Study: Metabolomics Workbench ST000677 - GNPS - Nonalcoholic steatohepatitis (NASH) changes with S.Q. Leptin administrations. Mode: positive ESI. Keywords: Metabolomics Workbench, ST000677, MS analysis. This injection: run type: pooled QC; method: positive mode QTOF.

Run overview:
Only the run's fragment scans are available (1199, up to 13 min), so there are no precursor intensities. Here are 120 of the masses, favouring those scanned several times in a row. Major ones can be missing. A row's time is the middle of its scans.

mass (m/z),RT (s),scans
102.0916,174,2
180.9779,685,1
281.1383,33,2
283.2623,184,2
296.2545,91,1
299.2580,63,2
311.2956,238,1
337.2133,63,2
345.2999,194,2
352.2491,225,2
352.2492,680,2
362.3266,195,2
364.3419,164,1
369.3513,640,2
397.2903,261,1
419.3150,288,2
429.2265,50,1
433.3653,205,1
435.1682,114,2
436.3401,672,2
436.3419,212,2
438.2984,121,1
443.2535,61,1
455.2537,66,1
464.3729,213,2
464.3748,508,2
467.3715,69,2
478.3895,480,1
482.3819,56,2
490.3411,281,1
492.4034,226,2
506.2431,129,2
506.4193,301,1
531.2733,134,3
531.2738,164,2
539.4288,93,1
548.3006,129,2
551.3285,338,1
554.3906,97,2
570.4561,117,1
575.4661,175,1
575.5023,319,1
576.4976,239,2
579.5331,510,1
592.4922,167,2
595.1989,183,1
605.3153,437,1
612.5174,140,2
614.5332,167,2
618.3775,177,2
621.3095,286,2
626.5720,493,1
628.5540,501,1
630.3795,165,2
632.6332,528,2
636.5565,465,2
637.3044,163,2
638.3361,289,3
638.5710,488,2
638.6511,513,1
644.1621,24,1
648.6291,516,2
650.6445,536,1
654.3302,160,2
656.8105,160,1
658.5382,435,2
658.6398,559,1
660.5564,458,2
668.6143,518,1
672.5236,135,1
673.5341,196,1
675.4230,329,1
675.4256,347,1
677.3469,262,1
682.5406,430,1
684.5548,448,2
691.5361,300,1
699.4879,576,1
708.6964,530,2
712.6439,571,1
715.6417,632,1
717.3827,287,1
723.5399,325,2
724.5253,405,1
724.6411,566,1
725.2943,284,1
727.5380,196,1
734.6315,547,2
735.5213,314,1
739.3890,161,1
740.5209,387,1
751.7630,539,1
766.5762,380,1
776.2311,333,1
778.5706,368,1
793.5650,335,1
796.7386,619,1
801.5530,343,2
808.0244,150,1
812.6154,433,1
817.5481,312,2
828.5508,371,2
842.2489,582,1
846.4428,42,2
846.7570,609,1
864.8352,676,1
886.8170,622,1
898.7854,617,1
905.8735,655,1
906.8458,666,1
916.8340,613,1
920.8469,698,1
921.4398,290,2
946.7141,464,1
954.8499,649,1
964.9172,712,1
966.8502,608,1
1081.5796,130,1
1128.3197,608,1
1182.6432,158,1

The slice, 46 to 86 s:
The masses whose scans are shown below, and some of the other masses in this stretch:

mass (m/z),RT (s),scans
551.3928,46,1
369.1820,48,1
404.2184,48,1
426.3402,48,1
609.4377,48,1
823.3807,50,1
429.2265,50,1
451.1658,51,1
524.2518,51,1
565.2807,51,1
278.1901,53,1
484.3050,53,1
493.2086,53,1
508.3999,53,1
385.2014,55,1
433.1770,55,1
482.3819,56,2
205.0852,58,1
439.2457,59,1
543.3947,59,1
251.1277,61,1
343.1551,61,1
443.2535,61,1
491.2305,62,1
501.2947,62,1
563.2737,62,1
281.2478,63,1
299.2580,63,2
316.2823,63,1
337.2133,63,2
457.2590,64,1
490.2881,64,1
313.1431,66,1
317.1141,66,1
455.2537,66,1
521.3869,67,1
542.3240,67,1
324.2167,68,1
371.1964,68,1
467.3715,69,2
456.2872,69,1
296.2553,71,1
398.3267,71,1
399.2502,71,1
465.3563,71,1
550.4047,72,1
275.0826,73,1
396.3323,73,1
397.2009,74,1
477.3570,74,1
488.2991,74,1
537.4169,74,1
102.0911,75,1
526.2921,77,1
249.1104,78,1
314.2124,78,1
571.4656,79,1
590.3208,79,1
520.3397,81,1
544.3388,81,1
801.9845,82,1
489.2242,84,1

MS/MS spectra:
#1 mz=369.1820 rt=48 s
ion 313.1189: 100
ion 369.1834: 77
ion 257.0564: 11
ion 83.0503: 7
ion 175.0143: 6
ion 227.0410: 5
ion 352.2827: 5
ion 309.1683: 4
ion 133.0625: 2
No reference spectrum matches. Tentative formulas, best first: C24H26NaO2+, score 0.09. Losses from the precursor: C4H8 to 313.1189.

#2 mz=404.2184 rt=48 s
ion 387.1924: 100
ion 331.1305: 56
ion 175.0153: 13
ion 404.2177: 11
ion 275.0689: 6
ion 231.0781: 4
Reads as metal adduct ion. (p = 0.57)

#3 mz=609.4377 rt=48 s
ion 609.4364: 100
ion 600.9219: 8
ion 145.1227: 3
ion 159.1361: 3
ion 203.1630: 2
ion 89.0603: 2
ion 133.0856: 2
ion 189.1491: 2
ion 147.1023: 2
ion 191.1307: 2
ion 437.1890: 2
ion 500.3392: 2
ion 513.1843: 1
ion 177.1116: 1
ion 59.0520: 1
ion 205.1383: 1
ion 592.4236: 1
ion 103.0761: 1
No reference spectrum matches. Formula: undetermined. Low-mass fragments fit 147.1023 C7H15O3+, 145.1227 C8H17O2+, 103.0761 C5H11O2+, 89.0603 C4H9O2+.

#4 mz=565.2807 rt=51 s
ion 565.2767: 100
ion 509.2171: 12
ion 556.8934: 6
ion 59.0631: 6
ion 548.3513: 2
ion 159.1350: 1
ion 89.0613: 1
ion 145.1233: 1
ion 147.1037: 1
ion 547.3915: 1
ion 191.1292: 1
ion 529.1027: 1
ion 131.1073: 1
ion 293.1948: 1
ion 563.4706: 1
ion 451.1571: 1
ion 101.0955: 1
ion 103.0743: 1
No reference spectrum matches. Formula: undetermined. Losses from the precursor: C4H8 to 509.2171. Low-mass fragments fit 131.1073 C7H15O2+.

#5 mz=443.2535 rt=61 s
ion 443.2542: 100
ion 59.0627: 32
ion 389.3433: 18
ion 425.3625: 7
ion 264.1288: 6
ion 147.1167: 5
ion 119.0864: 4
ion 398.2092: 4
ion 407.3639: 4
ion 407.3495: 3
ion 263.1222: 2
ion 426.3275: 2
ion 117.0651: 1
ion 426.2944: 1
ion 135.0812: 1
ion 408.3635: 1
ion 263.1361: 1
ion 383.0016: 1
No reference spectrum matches. Formula: undetermined. Low-mass fragments fit 147.1167 C11H15+, 119.0864 C9H11+.

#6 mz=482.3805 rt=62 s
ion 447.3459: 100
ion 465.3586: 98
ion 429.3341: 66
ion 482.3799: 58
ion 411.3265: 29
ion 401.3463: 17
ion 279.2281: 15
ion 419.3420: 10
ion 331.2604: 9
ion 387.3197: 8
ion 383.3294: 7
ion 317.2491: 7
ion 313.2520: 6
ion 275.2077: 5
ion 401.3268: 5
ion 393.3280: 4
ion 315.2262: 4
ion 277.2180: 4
Ion C28H52NO5+, likely [M+NH4]+ of C28H48O5; structure open. (p = 0.83).
Assigned peaks:
383.3294: C27H43O+
401.3268: C23H45O5+ (loss of C5H7N)
411.3265: C28H43O2+
429.3341: C28H45O3+ (loss of 2 H2O + NH3)
447.3459: C28H47O4+ (loss of H2O + NH3)
465.3586: C28H49O5+ (loss of NH3)
482.3799: precursor

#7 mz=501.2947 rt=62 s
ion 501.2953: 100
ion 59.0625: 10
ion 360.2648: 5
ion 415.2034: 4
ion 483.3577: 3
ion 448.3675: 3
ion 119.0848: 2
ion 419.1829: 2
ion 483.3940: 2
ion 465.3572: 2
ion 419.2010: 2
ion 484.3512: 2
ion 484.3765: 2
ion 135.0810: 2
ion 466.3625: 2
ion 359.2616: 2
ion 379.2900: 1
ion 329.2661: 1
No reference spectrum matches. Formula: undetermined. Low-mass fragments fit 135.0810 C9H11O+, 119.0848 C9H11+.

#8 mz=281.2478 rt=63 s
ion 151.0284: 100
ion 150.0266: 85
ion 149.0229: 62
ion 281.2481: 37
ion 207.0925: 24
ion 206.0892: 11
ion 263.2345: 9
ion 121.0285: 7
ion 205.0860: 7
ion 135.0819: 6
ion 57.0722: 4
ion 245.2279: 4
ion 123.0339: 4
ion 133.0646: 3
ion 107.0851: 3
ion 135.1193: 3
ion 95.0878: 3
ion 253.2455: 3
Ion formula probably C18H33O2+. This ion alone may not settle the call. Much of the strong signal is not assigned to this ion.

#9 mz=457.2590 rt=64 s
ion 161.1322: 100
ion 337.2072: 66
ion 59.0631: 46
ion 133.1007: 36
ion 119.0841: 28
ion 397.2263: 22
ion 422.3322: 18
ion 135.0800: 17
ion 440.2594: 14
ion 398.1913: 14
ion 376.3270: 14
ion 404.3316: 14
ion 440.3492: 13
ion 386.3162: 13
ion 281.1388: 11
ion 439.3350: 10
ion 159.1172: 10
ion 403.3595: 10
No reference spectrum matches. Formula: undetermined. Low-mass fragments fit 161.1322 C12H17+, 159.1172 C12H15+, 133.1007 C10H13+.

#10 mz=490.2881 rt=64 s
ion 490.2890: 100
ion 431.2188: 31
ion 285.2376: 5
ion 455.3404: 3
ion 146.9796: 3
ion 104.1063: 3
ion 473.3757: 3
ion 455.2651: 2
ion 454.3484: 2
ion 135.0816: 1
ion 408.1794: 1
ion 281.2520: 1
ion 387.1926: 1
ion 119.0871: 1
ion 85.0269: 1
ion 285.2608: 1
Tentatively the lipid LPC 14:0 (C22H46NO7P, [M+Na]+). (p = 0.51).
Assigned peaks:
104.1063: C5H14NO+
431.2188: C19H37NaO7P+ (loss of C3H9N)
490.2890: precursor

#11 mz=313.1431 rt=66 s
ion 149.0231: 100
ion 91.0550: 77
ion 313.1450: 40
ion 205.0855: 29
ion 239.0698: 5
[M+H]+ of C19H20O4; probably Benzyl butyl phthalate, CCCCOC(=O)c1ccccc1C(=O)OCc1ccccc1 or a near isomer. (p = 0.81).
Assigned peaks:
91.0550: C7H7+
149.0231: C8H5O3+
205.0855: C12H13O3+
239.0698: C15H11O3+ (loss of C4H10O)
313.1450: precursor
Structure candidates for C19H20O4 [M+H]+, most likely first:
Benzyl butyl phthalate, CCCCOC(=O)c1ccccc1C(=O)OCc1ccccc1 45%
other 55%

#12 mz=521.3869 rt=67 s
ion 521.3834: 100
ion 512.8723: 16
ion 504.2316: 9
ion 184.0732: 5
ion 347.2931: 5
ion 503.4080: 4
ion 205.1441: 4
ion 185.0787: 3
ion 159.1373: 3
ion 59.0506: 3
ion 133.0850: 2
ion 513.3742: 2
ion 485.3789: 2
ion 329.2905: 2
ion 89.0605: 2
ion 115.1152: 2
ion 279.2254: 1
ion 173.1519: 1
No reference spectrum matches. Formula: undetermined. Low-mass fragments fit 89.0605 C4H9O2+.

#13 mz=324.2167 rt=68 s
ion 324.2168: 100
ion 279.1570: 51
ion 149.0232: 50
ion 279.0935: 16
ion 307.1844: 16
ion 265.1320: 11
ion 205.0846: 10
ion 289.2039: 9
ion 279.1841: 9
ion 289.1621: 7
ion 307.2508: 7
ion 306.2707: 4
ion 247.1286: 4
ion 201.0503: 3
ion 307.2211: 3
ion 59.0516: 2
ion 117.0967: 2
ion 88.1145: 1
Composition C18H30NO4+; not identified further. This scan alone may not settle the call. (p = 0.94).
Assigned peaks:
149.0232: C8H5O3+
279.1570: C16H23O4+ (loss of C2H7N)
279.1841: C16H25NO3+•
289.2039: C18H27NO2+•
324.2168: precursor

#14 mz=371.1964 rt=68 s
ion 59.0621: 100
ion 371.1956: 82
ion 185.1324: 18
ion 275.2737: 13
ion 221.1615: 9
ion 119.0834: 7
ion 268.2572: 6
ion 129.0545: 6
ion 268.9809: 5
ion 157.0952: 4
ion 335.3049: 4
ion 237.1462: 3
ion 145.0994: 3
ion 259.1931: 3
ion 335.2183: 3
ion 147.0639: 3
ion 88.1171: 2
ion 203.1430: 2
Ion formula probably C21H27N2O4+. This ion alone may not settle the call.

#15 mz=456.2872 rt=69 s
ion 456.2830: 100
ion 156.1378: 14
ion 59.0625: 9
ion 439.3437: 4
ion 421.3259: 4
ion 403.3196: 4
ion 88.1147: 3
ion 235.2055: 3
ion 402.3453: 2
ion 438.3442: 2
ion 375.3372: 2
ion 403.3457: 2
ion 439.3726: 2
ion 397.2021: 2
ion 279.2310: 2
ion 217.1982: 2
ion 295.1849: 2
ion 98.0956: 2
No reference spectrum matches. Formula: undetermined. Low-mass fragments fit 98.0956 C6H12N+.

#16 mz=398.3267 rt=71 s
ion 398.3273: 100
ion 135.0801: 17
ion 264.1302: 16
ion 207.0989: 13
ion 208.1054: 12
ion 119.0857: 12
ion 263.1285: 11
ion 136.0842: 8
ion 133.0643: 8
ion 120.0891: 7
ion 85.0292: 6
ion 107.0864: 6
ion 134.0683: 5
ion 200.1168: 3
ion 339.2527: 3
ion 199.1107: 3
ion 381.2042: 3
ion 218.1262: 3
Ion formula probably C23H44NO4+.

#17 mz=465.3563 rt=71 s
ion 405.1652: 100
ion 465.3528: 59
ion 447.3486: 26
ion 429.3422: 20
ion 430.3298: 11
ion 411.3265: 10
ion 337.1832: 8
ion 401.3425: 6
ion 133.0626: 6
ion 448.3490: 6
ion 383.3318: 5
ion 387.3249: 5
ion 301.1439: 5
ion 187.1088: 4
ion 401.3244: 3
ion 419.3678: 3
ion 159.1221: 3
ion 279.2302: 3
Ion formula probably C28H49O5+. This spectrum alone may not be enough to confirm it.

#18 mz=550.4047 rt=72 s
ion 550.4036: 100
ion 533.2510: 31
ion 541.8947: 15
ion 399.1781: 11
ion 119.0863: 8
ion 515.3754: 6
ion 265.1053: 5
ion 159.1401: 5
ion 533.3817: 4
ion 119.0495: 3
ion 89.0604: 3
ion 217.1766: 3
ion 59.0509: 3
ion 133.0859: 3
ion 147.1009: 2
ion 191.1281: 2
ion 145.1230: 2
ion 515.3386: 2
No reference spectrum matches. Formula: undetermined. Low-mass fragments fit 145.1230 C8H17O2+, 119.0863 C9H11+, 89.0604 C4H9O2+.

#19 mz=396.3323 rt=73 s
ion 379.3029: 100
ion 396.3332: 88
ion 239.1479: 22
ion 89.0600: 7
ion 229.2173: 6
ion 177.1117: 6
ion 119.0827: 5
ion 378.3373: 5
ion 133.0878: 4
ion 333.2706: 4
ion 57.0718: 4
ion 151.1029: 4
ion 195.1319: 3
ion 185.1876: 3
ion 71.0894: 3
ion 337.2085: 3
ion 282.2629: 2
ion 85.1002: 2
Ion formula probably C20H46NO6+. This spectrum alone may not be enough to confirm it. (p = 0.60).
Assigned peaks:
89.0600: C4H9O2+
177.1117: C8H17O4+
239.1479: C10H23O6+
379.3029: C20H43O6+ (loss of NH3)
396.3332: precursor
Structure candidates for C20H42O6 [M+NH4]+, most likely first:
2-[2-[2-[2-(2-decoxyethoxy)ethoxy]ethoxy]ethoxy]ethanol, CCCCCCCCCCOCCOCCOCCOCCOCCO 30%
CCCCC(C)CCCCOCCOCCOCCOCCOCCO 3%
other 67%

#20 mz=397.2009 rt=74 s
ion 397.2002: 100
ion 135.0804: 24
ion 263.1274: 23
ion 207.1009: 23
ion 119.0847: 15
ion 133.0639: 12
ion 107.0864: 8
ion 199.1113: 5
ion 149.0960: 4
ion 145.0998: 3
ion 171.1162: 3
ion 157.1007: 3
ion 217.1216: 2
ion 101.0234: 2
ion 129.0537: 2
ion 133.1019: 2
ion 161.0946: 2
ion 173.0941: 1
Ion formula probably C24H29O5+. (p = 0.58).
Assigned peaks:
101.0234: C4H5O3+
107.0864: C8H11+
119.0847: C9H11+
129.0537: C6H9O3+
133.0639: C9H9O+
133.1019: C10H13+
135.0804: C9H11O+
149.0960: C10H13O+
157.1007: C12H13+
171.1162: C13H15+
199.1113: C14H15O+
207.1009: C12H15O3+
217.1216: C14H17O2+
263.1274: C15H19O4+
397.2002: precursor
Structure candidates for C24H30O6 [M+H-H2O]+, most likely first:
Dimethyldibenzylidene sorbitol, Cc1ccc(C2OC3COC(c4ccc(C)c(C)c4)OC3C(C(O)CO)O2)cc1C 10%
Cc1cc(C)cc(C2OC3COC(c4cc(C)cc(C)c4)OC3C(C(O)CO)O2)c1 3%
other 87%

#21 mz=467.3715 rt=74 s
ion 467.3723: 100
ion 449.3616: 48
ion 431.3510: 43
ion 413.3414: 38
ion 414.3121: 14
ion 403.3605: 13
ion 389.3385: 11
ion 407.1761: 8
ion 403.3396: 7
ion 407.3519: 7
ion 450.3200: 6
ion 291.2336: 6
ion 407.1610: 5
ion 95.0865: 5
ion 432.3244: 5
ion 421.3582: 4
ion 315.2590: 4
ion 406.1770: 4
Ion formula probably C28H51O5+. This scan alone may not settle the call. (p = 0.90).
Assigned peaks:
95.0865: C7H11+
389.3385: C26H45O2+ (loss of C2H6O3)
403.3396: C23H47O5+ (loss of C5H4)
407.3519: C26H47O3+ (loss of C2H4O2)
413.3414: C28H45O2+ (loss of 3 H2O)
431.3510: C28H47O3+ (loss of 2 H2O)
449.3616: C28H49O4+ (loss of H2O)
467.3723: precursor

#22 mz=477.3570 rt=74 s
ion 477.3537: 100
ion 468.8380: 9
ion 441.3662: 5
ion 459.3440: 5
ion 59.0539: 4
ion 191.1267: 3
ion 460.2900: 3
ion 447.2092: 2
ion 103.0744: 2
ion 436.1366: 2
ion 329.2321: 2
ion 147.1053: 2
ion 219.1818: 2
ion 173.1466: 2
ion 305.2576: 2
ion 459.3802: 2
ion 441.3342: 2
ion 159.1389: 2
Ion formula probably C29H49O5+.

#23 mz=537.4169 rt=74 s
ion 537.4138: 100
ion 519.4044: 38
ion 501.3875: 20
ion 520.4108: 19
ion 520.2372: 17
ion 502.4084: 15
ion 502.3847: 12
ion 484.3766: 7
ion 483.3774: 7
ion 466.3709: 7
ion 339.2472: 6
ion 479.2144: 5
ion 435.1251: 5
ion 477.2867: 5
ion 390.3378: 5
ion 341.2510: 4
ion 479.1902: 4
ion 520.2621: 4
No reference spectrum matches. Formula: undetermined. Losses from the precursor: H2O to 519.4044.

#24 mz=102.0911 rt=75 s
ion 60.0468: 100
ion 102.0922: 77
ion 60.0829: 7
Ion formula probably C5H12NO+.

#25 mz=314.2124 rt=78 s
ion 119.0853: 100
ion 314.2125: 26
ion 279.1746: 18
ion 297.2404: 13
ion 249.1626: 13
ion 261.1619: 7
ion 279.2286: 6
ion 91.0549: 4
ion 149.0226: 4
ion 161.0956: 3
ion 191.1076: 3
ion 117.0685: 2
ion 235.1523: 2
Ion C20H28NO2+, likely [M+NH4]+ of C20H24O2; structure open. (p = 0.79).
Assigned peaks:
91.0549: C7H7+
119.0853: C9H11+
249.1626: C19H21+
261.1619: C20H21+ (loss of 2 H2O + NH3)
279.1746: C20H23O+ (loss of H2O + NH3)
314.2125: precursor

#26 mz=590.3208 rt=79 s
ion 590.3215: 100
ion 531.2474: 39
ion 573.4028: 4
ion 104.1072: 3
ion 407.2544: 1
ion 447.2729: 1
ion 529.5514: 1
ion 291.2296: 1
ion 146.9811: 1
Likely the lipid LPC 22:6 (C30H50NO7P, [M+Na]+). (p = 0.74).
Assigned peaks:
104.1072: C5H14NO+
531.2474: C27H41NaO7P+ (loss of C3H9N)
590.3215: precursor

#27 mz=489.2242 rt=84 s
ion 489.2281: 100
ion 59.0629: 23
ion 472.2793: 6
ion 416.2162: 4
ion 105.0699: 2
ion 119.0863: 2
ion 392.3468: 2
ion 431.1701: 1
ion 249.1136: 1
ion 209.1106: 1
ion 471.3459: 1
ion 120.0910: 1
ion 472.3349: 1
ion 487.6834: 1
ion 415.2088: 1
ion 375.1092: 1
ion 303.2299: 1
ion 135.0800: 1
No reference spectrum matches. Formula: undetermined. Low-mass fragments fit 119.0863 C9H11+, 105.0699 C8H9+.

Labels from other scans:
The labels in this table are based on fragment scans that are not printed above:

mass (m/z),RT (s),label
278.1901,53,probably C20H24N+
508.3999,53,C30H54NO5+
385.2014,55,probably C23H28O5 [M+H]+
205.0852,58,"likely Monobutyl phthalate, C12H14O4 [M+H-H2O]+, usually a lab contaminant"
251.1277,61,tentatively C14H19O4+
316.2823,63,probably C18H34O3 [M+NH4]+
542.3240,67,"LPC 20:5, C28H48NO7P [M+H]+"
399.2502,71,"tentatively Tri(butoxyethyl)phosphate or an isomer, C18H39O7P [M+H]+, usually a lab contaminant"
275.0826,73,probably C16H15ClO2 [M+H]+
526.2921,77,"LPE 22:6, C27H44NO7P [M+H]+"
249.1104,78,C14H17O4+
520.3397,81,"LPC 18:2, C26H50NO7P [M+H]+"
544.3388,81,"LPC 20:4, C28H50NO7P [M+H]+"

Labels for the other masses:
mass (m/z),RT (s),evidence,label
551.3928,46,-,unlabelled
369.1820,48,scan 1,unlabelled
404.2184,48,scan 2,probably a metal adduct ion
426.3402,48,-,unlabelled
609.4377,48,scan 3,unlabelled
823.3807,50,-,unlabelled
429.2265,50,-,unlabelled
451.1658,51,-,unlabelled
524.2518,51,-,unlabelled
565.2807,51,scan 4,unlabelled
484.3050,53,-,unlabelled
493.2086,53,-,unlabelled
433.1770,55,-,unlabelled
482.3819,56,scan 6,probably C28H48O5 [M+NH4]+
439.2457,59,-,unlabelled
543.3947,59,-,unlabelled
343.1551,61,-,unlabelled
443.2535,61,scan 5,unlabelled
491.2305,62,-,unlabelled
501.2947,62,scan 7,unlabelled
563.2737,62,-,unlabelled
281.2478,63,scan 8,tentatively C18H33O2+ (the spectrum may be mixed)
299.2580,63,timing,probably [M+H]+ of the molecule that gives 316.2823 (C18H34O3)
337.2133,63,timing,probably [M+K]+ of the molecule that gives 316.2823 (C18H34O3)
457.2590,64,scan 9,unlabelled
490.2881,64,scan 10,"tentatively LPC 14:0, C22H46NO7P [M+Na]+"
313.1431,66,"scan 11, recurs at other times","likely Benzyl butyl phthalate or an isomer, C19H20O4 [M+H]+, usually a lab contaminant (perhaps background, or a peak's tail)"
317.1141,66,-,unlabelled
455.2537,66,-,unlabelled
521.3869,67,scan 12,unlabelled
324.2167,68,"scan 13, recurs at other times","probably C18H30NO4+ (perhaps background, or a peak's tail)"
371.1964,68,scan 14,tentatively C21H27N2O4+
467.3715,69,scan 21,tentatively C28H51O5+
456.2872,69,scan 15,unlabelled
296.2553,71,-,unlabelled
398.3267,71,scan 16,tentatively C23H44NO4+
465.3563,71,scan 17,tentatively C28H49O5+
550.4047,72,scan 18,unlabelled
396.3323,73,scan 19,tentatively C20H46NO6+
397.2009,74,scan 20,tentatively C24H29O5+
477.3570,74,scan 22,tentatively C29H49O5+
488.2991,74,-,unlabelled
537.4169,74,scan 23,unlabelled
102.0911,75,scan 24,tentatively C5H12NO+
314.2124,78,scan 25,probably C20H24O2 [M+NH4]+
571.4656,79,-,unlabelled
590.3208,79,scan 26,"likely LPC 22:6, C30H50NO7P [M+Na]+"
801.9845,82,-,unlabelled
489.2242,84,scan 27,unlabelled

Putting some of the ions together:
- At 63 s, 3 masses probably come from one molecule, C18H34O3: 316.2823 [M+NH4]+, 299.2580 [M+H]+ and 337.2133 [M+K]+.